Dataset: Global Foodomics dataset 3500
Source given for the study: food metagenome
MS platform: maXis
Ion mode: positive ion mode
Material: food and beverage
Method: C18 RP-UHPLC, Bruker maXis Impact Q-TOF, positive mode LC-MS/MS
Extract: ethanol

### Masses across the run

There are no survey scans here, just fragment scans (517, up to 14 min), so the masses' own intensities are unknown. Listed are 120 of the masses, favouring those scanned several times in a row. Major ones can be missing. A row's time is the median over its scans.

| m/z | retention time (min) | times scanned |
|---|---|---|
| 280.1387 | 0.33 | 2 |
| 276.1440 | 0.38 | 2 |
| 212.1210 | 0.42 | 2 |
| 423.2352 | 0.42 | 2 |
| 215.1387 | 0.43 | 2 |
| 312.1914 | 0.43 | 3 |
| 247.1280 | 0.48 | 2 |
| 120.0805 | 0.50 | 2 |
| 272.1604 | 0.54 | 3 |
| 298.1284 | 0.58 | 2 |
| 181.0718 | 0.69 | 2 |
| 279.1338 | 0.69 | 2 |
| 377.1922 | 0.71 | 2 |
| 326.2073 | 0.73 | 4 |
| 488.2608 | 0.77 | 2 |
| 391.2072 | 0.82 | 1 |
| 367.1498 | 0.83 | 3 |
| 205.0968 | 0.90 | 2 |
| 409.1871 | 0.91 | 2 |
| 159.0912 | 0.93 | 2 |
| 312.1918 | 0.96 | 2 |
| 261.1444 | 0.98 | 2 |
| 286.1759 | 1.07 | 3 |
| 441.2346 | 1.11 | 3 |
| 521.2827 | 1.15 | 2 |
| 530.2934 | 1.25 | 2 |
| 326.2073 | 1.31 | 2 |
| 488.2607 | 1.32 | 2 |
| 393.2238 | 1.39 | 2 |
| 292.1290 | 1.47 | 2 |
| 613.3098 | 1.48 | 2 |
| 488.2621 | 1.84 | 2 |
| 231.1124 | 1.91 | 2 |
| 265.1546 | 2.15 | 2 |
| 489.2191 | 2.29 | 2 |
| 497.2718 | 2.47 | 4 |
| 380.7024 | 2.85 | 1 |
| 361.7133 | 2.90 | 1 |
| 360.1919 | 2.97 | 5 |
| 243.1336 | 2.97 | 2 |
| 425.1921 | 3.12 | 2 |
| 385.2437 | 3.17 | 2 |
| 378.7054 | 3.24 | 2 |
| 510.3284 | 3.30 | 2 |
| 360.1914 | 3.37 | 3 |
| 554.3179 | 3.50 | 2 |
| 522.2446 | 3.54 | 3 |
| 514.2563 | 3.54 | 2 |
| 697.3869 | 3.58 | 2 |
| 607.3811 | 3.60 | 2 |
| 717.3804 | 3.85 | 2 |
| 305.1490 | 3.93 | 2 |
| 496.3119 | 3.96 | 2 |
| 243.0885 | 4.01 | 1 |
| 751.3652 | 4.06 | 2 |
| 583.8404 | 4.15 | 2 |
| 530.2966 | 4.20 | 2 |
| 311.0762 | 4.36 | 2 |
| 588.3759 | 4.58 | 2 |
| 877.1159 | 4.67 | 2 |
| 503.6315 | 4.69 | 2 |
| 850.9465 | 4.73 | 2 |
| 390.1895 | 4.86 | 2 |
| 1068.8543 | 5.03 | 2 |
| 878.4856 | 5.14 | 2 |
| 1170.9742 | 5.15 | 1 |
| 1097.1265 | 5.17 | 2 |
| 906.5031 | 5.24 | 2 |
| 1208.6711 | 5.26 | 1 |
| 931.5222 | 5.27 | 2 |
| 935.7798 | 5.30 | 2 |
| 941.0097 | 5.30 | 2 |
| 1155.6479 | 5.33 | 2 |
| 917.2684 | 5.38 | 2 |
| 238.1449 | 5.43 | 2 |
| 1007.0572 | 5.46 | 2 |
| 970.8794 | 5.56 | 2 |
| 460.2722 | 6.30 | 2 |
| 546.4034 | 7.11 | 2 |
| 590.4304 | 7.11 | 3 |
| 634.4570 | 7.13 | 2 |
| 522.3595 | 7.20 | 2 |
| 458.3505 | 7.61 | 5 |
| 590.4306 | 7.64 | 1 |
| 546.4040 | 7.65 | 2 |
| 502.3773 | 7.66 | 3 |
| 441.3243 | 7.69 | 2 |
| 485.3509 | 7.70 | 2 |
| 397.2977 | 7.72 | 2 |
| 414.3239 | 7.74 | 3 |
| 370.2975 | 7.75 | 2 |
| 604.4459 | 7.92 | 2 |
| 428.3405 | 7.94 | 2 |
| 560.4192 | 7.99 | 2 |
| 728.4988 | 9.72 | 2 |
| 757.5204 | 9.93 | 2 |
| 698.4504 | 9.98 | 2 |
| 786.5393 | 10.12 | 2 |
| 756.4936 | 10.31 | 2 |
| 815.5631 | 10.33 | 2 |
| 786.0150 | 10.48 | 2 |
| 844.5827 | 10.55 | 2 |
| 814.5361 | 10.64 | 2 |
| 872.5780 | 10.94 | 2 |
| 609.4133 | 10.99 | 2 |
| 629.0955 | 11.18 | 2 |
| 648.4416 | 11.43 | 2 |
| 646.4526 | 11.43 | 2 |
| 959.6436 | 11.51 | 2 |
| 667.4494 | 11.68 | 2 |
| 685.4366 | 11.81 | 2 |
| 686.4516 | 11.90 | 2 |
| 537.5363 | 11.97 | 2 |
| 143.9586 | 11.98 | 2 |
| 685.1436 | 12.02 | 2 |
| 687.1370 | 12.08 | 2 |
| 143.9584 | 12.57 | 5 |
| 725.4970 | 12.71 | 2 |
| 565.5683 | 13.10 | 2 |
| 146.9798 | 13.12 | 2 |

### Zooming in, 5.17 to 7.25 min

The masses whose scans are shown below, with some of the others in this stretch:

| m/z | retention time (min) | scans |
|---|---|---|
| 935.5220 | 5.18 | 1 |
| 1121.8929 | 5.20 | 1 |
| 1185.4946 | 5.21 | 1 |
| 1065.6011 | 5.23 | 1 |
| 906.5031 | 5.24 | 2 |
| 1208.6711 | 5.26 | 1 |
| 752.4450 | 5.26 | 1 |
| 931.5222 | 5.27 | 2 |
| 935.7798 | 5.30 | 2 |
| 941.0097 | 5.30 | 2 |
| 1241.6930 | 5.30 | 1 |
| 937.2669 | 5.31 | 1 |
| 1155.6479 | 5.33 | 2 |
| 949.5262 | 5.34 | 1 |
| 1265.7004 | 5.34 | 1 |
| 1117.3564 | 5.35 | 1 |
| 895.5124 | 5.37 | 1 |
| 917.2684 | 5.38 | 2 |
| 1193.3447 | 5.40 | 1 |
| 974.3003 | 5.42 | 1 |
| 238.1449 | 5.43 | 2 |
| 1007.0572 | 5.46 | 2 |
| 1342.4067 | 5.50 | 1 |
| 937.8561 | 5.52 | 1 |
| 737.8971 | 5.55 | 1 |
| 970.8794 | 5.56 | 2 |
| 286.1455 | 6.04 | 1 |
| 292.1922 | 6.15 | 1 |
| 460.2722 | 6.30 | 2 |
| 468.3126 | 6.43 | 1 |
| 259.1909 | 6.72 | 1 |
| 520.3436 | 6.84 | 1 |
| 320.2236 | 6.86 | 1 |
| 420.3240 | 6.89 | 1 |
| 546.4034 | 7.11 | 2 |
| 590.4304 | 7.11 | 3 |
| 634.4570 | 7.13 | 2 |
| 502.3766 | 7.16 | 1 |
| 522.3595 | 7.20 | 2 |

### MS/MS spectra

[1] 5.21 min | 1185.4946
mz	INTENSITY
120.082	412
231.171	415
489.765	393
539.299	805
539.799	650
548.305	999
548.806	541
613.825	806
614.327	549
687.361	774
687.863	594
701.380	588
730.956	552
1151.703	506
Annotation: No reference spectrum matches. Formula: undetermined. Small ions: 120.082 C8H10N+. Often a marker: 120.082 (phenylalanine immonium); isomers are possible.

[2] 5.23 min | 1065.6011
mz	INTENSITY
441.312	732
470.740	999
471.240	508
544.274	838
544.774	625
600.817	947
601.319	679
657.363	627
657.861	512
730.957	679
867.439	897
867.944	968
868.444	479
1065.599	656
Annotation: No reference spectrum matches. Formula: undetermined.

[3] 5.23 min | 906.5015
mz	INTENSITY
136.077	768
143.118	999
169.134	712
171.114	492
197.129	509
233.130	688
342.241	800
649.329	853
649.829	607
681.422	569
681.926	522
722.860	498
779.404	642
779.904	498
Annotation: Ion formula probably C44H76NO18+. This ion alone may not settle the call. Some main peaks are unassigned, so the spectrum may be mixed.

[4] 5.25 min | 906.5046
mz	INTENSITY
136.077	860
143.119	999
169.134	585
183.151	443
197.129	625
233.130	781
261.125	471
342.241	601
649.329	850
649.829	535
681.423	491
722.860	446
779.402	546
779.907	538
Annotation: Ion formula probably C44H76NO18+. This ion alone may not settle the call.

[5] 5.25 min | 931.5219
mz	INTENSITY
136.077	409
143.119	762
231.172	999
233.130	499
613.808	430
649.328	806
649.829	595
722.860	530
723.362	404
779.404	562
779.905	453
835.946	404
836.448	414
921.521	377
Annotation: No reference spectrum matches. Formula: undetermined. Small ions: 143.119 C7H15N2O+, 136.077 C8H10NO+. Often a marker: 136.077 (tyrosine immonium); isomers are possible.

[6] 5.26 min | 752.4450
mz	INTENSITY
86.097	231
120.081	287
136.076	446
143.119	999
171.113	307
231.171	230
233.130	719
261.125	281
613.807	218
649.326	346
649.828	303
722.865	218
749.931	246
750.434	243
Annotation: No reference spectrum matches. Formula: undetermined. Small ions: 143.119 C7H15N2O+, 120.081 C8H10N+, 86.097 C5H12N+. Often a marker: 120.081 (phenylalanine immonium), 86.097 (leucine or isoleucine immonium); isomers are possible.

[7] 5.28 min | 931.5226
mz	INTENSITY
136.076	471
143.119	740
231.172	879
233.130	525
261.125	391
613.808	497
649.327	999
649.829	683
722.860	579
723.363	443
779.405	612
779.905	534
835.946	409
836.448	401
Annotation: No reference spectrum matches. Formula: undetermined. Small ions: 143.119 C7H15N2O+.

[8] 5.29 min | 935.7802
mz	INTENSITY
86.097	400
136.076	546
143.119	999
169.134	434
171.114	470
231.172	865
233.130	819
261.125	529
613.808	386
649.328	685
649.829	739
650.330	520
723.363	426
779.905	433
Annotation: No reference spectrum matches. Formula: undetermined. Small ions: 169.134 C9H17N2O+, 143.119 C7H15N2O+, 136.076 C8H10NO+, 86.097 C5H12N+. Often a marker: 136.076 (tyrosine immonium), 86.097 (leucine or isoleucine immonium); isomers are possible.

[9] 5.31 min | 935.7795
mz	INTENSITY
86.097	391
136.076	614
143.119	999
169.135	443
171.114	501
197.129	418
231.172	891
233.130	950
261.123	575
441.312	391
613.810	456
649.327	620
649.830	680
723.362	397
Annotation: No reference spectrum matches. Formula: undetermined. Small ions: 169.135 C9H17N2O+, 143.119 C7H15N2O+, 136.076 C8H10NO+, 86.097 C5H12N+. Often a marker: 136.076 (tyrosine immonium), 86.097 (leucine or isoleucine immonium); isomers are possible.

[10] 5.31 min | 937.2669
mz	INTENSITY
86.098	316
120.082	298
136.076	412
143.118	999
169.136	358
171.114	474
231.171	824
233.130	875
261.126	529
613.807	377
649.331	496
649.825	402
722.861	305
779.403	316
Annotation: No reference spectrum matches. Formula: undetermined. Small ions: 136.076 C8H10NO+, 120.082 C8H10N+. Often a marker: 136.076 (tyrosine immonium), 120.082 (phenylalanine immonium); isomers are possible.

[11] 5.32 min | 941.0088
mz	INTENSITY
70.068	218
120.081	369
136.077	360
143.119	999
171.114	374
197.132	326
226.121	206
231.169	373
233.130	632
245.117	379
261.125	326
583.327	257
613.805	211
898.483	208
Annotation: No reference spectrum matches. Formula: undetermined. Small ions: 143.119 C7H15N2O+, 136.077 C8H10NO+, 120.081 C8H10N+. Often a marker: 136.077 (tyrosine immonium), 120.081 (phenylalanine immonium); isomers are possible.

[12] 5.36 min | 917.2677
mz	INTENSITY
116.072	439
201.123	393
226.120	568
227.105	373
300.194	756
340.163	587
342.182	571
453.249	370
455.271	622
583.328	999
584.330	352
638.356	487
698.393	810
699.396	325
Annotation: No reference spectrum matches. Formula: undetermined.

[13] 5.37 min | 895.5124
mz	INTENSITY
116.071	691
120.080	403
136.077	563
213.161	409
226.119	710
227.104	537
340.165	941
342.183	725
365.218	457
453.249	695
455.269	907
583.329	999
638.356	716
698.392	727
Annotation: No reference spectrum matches. Formula: undetermined. Small ions: 116.071 C5H10NO2+.

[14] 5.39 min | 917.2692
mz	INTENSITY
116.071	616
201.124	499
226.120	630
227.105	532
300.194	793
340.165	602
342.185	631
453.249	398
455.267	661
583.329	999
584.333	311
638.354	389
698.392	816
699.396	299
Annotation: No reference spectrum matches. Formula: undetermined. Small ions: 116.071 C5H10NO2+.

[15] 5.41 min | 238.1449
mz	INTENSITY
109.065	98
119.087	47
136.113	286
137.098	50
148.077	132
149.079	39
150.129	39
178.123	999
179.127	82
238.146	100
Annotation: Ion C13H20NO3+, likely [M+H]+ of C13H19NO3; structure open. Confidence 0.86.
Annotated peaks: 109.065: C7H9O+ | 136.113: C9H14N+ | 178.123: C11H16NO+ | 238.146: C13H20NO3+ precursor

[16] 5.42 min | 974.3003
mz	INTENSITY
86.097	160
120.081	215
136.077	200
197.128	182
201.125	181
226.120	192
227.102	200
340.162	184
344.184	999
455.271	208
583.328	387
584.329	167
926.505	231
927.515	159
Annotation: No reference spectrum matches. Formula: undetermined. Small ions: 120.081 C8H10N+, 86.097 C5H12N+. Often a marker: 120.081 (phenylalanine immonium), 86.097 (leucine or isoleucine immonium); isomers are possible.

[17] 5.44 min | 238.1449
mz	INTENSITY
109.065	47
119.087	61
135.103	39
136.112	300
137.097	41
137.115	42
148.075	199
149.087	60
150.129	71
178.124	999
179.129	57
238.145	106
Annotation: Ion C13H20NO3+, likely [M+H]+ of C13H19NO3; structure open. Confidence 0.85.
Annotated peaks: 109.065: C7H9O+ | 136.112: C9H14N+ | 137.097: C9H13O+ | 148.075: C9H10NO+ | 150.129: C10H16N+ | 178.124: C11H16NO+ | 238.145: C13H20NO3+ precursor

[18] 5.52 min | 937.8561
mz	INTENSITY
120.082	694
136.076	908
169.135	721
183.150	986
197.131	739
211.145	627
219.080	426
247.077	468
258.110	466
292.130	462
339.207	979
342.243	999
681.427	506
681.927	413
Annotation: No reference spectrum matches. Formula: undetermined. Small ions: 120.082 C8H10N+. Often a marker: 120.082 (phenylalanine immonium); isomers are possible.

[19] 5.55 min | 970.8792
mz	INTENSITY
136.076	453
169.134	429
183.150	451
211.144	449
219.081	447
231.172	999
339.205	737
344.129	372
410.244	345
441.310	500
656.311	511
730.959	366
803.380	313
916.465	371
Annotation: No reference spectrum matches. Formula: undetermined. Small ions: 169.134 C9H17N2O+, 136.076 C8H10NO+. Often a marker: 136.076 (tyrosine immonium); isomers are possible.

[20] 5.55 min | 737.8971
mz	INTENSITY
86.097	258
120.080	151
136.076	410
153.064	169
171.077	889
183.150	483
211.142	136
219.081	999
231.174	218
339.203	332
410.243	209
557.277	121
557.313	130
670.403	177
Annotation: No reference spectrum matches. Formula: undetermined. Small ions: 136.076 C8H10NO+, 86.097 C5H12N+. Often a marker: 136.076 (tyrosine immonium), 86.097 (leucine or isoleucine immonium); isomers are possible.

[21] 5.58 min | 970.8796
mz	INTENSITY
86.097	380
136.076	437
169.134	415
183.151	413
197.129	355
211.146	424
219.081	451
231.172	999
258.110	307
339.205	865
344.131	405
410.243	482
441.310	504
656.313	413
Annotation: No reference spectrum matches. Formula: undetermined. Small ions: 136.076 C8H10NO+, 86.097 C5H12N+. Often a marker: 136.076 (tyrosine immonium), 86.097 (leucine or isoleucine immonium); isomers are possible.

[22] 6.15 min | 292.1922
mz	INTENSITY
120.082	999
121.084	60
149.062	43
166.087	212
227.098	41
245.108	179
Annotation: Tentatively Phe-C8:0, CCCCCCCC(=O)NC(Cc1ccccc1)C(=O)O (C17H25NO3, [M+H]+). Confidence 0.61. Likely class: Carboxylic acids and derivatives.
Annotated peaks: 120.082: C8H10N+ | 166.087: C9H12NO2+
Candidates for C17H25NO3 [M+H]+, with the chance of each: Phe-C8:0, CCCCCCCC(=O)NC(Cc1ccccc1)C(=O)O: 61% | not listed: 39%

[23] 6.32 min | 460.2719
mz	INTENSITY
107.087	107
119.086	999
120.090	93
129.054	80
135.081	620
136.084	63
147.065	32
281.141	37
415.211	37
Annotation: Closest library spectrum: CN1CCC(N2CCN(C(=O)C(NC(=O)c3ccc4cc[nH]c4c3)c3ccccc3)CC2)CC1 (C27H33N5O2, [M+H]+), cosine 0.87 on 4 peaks; too weak to name it. Formula: undetermined. Small ions: 135.081 C9H11O+, 119.086 C9H11+, 107.087 C8H11+.

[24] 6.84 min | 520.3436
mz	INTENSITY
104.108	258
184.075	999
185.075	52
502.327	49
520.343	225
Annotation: Ion C26H51NO7P+, likely [M+H]+ of C26H50NO7P; structure open. Confidence 0.98. Likely class: Glycerophospholipids.
Annotated peaks: 104.108: C5H14NO+ | 502.327: C26H49NO6P+ | 520.343: C26H51NO7P+ precursor

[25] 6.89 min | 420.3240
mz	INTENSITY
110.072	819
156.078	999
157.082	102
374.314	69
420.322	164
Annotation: Tentatively the lipid FA 18:1 amide of histidine (C24H41N3O3, [M+H]+). Confidence 0.59.
Annotated peaks: 110.072: C5H8N3+ | 374.314: C23H40N3O+ | 420.322: C24H42N3O3+ precursor

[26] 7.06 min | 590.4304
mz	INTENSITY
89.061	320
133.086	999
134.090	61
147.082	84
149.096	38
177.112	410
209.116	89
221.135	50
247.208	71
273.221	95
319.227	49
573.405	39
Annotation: Ion formula probably C31H60NO9+. A better scan would help confirm this. Confidence 0.62.
Annotated peaks: 209.116: C12H17O3+ | 273.221: C19H29O+ | 319.227: C20H31O3+
Candidates for C31H56O9 [M+NH4]+, with the chance of each: CCCCCCCCCc1ccc(OCCOCCOCCOCCOCCOCCOCCOCCO)cc1: 30% | not listed: 70%

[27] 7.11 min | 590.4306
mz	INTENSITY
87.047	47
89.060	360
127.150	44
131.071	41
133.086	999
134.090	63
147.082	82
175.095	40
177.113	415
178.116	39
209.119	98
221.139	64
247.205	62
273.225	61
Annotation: Ion formula probably C31H60NO9+. A better scan would help confirm this. Confidence 0.68.
Annotated peaks: 131.071: C6H11O3+ | 247.205: C17H27O+
Candidates for C31H56O9 [M+NH4]+, with the chance of each: CCCCCCCCCc1ccc(OCCOCCOCCOCCOCCOCCOCCOCCO)cc1: 35% | not listed: 65%

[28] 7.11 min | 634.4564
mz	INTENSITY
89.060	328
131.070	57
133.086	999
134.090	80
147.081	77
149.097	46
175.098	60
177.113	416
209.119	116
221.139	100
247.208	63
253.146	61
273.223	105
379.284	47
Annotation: Tentatively Nonoxynol-9, CCCCCCCCCc1ccc(OCCOCCOCCOCCOCCOCCOCCOCCOCCO)cc1 (C33H60O10, [M+NH4]+). A better scan would help confirm this. Confidence 0.53.
Annotated peaks: 89.060: C4H9O2+ | 131.070: C6H11O3+ | 133.086: C6H13O3+ | 147.081: C10H11O+ | 149.097: C10H13O+ | 175.098: C8H15O4+ | 177.113: C8H17O4+ | 221.139: C10H21O5+ | 273.223: C19H29O+
Candidates for C33H60O10 [M+NH4]+, with the chance of each: Nonoxynol-9, CCCCCCCCCc1ccc(OCCOCCOCCOCCOCCOCCOCCOCCOCCO)cc1: 53% | not listed: 47%

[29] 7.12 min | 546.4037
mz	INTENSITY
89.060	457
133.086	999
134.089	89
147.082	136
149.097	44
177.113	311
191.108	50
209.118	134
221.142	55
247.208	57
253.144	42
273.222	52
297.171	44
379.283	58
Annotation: Ion C29H56NO8+, likely [M+NH4]+ of C29H52O8; structure open. Confidence 0.97. Likely class: Benzene and substituted derivatives.
Annotated peaks: 149.097: C10H13O+ | 191.108: C12H15O2+ | 209.118: C12H17O3+ | 253.144: C14H21O4+ | 273.222: C19H29O+
Candidates for C29H52O8 [M+NH4]+, with the chance of each: CCCCCCC(C)(C)c1ccc(OCCOCCOCCOCCOCCOCCOCCO)cc1: 31% | CCCCCCCCCc1ccc(OCCOCCOCCOCCOCCOCCOCCO)cc1: 23% | not listed: 46%

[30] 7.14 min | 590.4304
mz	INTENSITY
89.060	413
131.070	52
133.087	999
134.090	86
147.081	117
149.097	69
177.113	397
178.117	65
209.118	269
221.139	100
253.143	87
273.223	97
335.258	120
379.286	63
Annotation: Tentatively CCCCCCCCCc1ccc(OCCOCCOCCOCCOCCOCCOCCOCCO)cc1 (C31H56O9, [M+NH4]+). A better scan would help confirm this. Confidence 0.51.
Annotated peaks: 131.070: C6H11O3+ | 147.081: C10H11O+ | 149.097: C10H13O+ | 209.118: C12H17O3+ | 253.143: C14H21O4+ | 273.223: C19H29O+
Candidates for C31H56O9 [M+NH4]+, with the chance of each: CCCCCCCCCc1ccc(OCCOCCOCCOCCOCCOCCOCCOCCO)cc1: 51% | not listed: 49%

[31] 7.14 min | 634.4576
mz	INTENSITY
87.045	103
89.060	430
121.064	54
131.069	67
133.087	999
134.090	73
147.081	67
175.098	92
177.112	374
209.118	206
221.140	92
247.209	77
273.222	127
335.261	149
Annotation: [M+NH4]+ of C33H60O10. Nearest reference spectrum Nonoxynol-9, CCCCCCCCCc1ccc(OCCOCCOCCOCCOCCOCCOCCOCCOCCO)cc1; the fit is partial, so an isomer is as likely. Class: Phenol ethers.
Annotated peaks: 87.045: C4H7O2+ | 89.060: C4H9O2+ | 121.064: C8H9O+ | 133.087: C6H13O3+ | 147.081: C10H11O+ | 177.112: C8H17O4+ | 209.118: C12H17O3+ | 221.140: C10H21O5+ | 273.222: C19H29O+

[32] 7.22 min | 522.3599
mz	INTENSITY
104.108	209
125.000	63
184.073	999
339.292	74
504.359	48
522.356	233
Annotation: The ion is C26H53NO7P+. Confidence 0.96. Likely class: Glycerophospholipids. A better scan would help confirm this.
Annotated peaks: 125.000: C2H6O4P+ | 184.073: C5H15NO4P+ | 522.356: C26H53NO7P+ precursor

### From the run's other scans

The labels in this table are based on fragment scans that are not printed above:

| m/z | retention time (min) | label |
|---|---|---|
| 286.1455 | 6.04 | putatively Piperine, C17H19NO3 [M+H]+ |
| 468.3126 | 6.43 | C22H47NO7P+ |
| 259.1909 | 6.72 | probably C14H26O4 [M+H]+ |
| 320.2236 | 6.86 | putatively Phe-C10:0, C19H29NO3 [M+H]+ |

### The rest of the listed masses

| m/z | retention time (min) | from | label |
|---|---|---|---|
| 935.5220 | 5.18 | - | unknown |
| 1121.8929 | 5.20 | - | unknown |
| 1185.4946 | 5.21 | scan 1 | unknown |
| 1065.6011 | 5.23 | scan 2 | unknown |
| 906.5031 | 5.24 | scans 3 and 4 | tentatively C44H76NO18+ (the spectrum may be mixed) |
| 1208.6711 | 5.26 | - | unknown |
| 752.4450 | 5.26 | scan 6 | unknown |
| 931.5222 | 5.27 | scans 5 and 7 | unknown |
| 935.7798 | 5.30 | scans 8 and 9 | unknown |
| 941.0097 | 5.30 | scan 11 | unknown |
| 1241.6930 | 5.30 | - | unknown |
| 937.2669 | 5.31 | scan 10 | unknown |
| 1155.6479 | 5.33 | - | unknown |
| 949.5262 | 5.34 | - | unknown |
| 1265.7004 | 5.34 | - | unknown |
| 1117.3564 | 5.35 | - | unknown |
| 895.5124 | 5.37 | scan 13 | unknown |
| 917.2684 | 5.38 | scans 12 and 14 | unknown |
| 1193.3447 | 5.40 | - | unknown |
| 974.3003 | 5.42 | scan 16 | unknown |
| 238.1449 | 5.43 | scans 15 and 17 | probably C13H19NO3 [M+H]+ |
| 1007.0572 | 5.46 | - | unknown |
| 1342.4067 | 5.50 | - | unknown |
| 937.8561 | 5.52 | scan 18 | unknown |
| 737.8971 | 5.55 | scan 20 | unknown |
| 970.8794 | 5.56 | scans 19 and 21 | unknown |
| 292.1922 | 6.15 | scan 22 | tentatively Phe-C8:0, C17H25NO3 [M+H]+ |
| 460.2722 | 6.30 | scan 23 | unknown |
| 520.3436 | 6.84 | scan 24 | probably C26H50NO7P [M+H]+ |
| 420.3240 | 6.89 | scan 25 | tentatively FA 18:1 amide of histidine, C24H41N3O3 [M+H]+ |
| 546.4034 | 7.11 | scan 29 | probably C29H52O8 [M+NH4]+, in a PEG-type series, so probably a contaminant |
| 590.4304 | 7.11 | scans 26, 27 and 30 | tentatively CCCCCCCCCc1ccc(OCCOCCOCCOCCOCCOCCOCCOCCO)cc1, C31H56O9 [M+NH4]+, usually a lab contaminant |
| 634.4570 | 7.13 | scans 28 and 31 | tentatively Nonoxynol-9, C33H60O10 [M+NH4]+, usually a lab contaminant |
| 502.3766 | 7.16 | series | likely a PEG-type polymer or detergent, in a series with steps of C2H4O |
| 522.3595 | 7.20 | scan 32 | probably C26H53NO7P+ |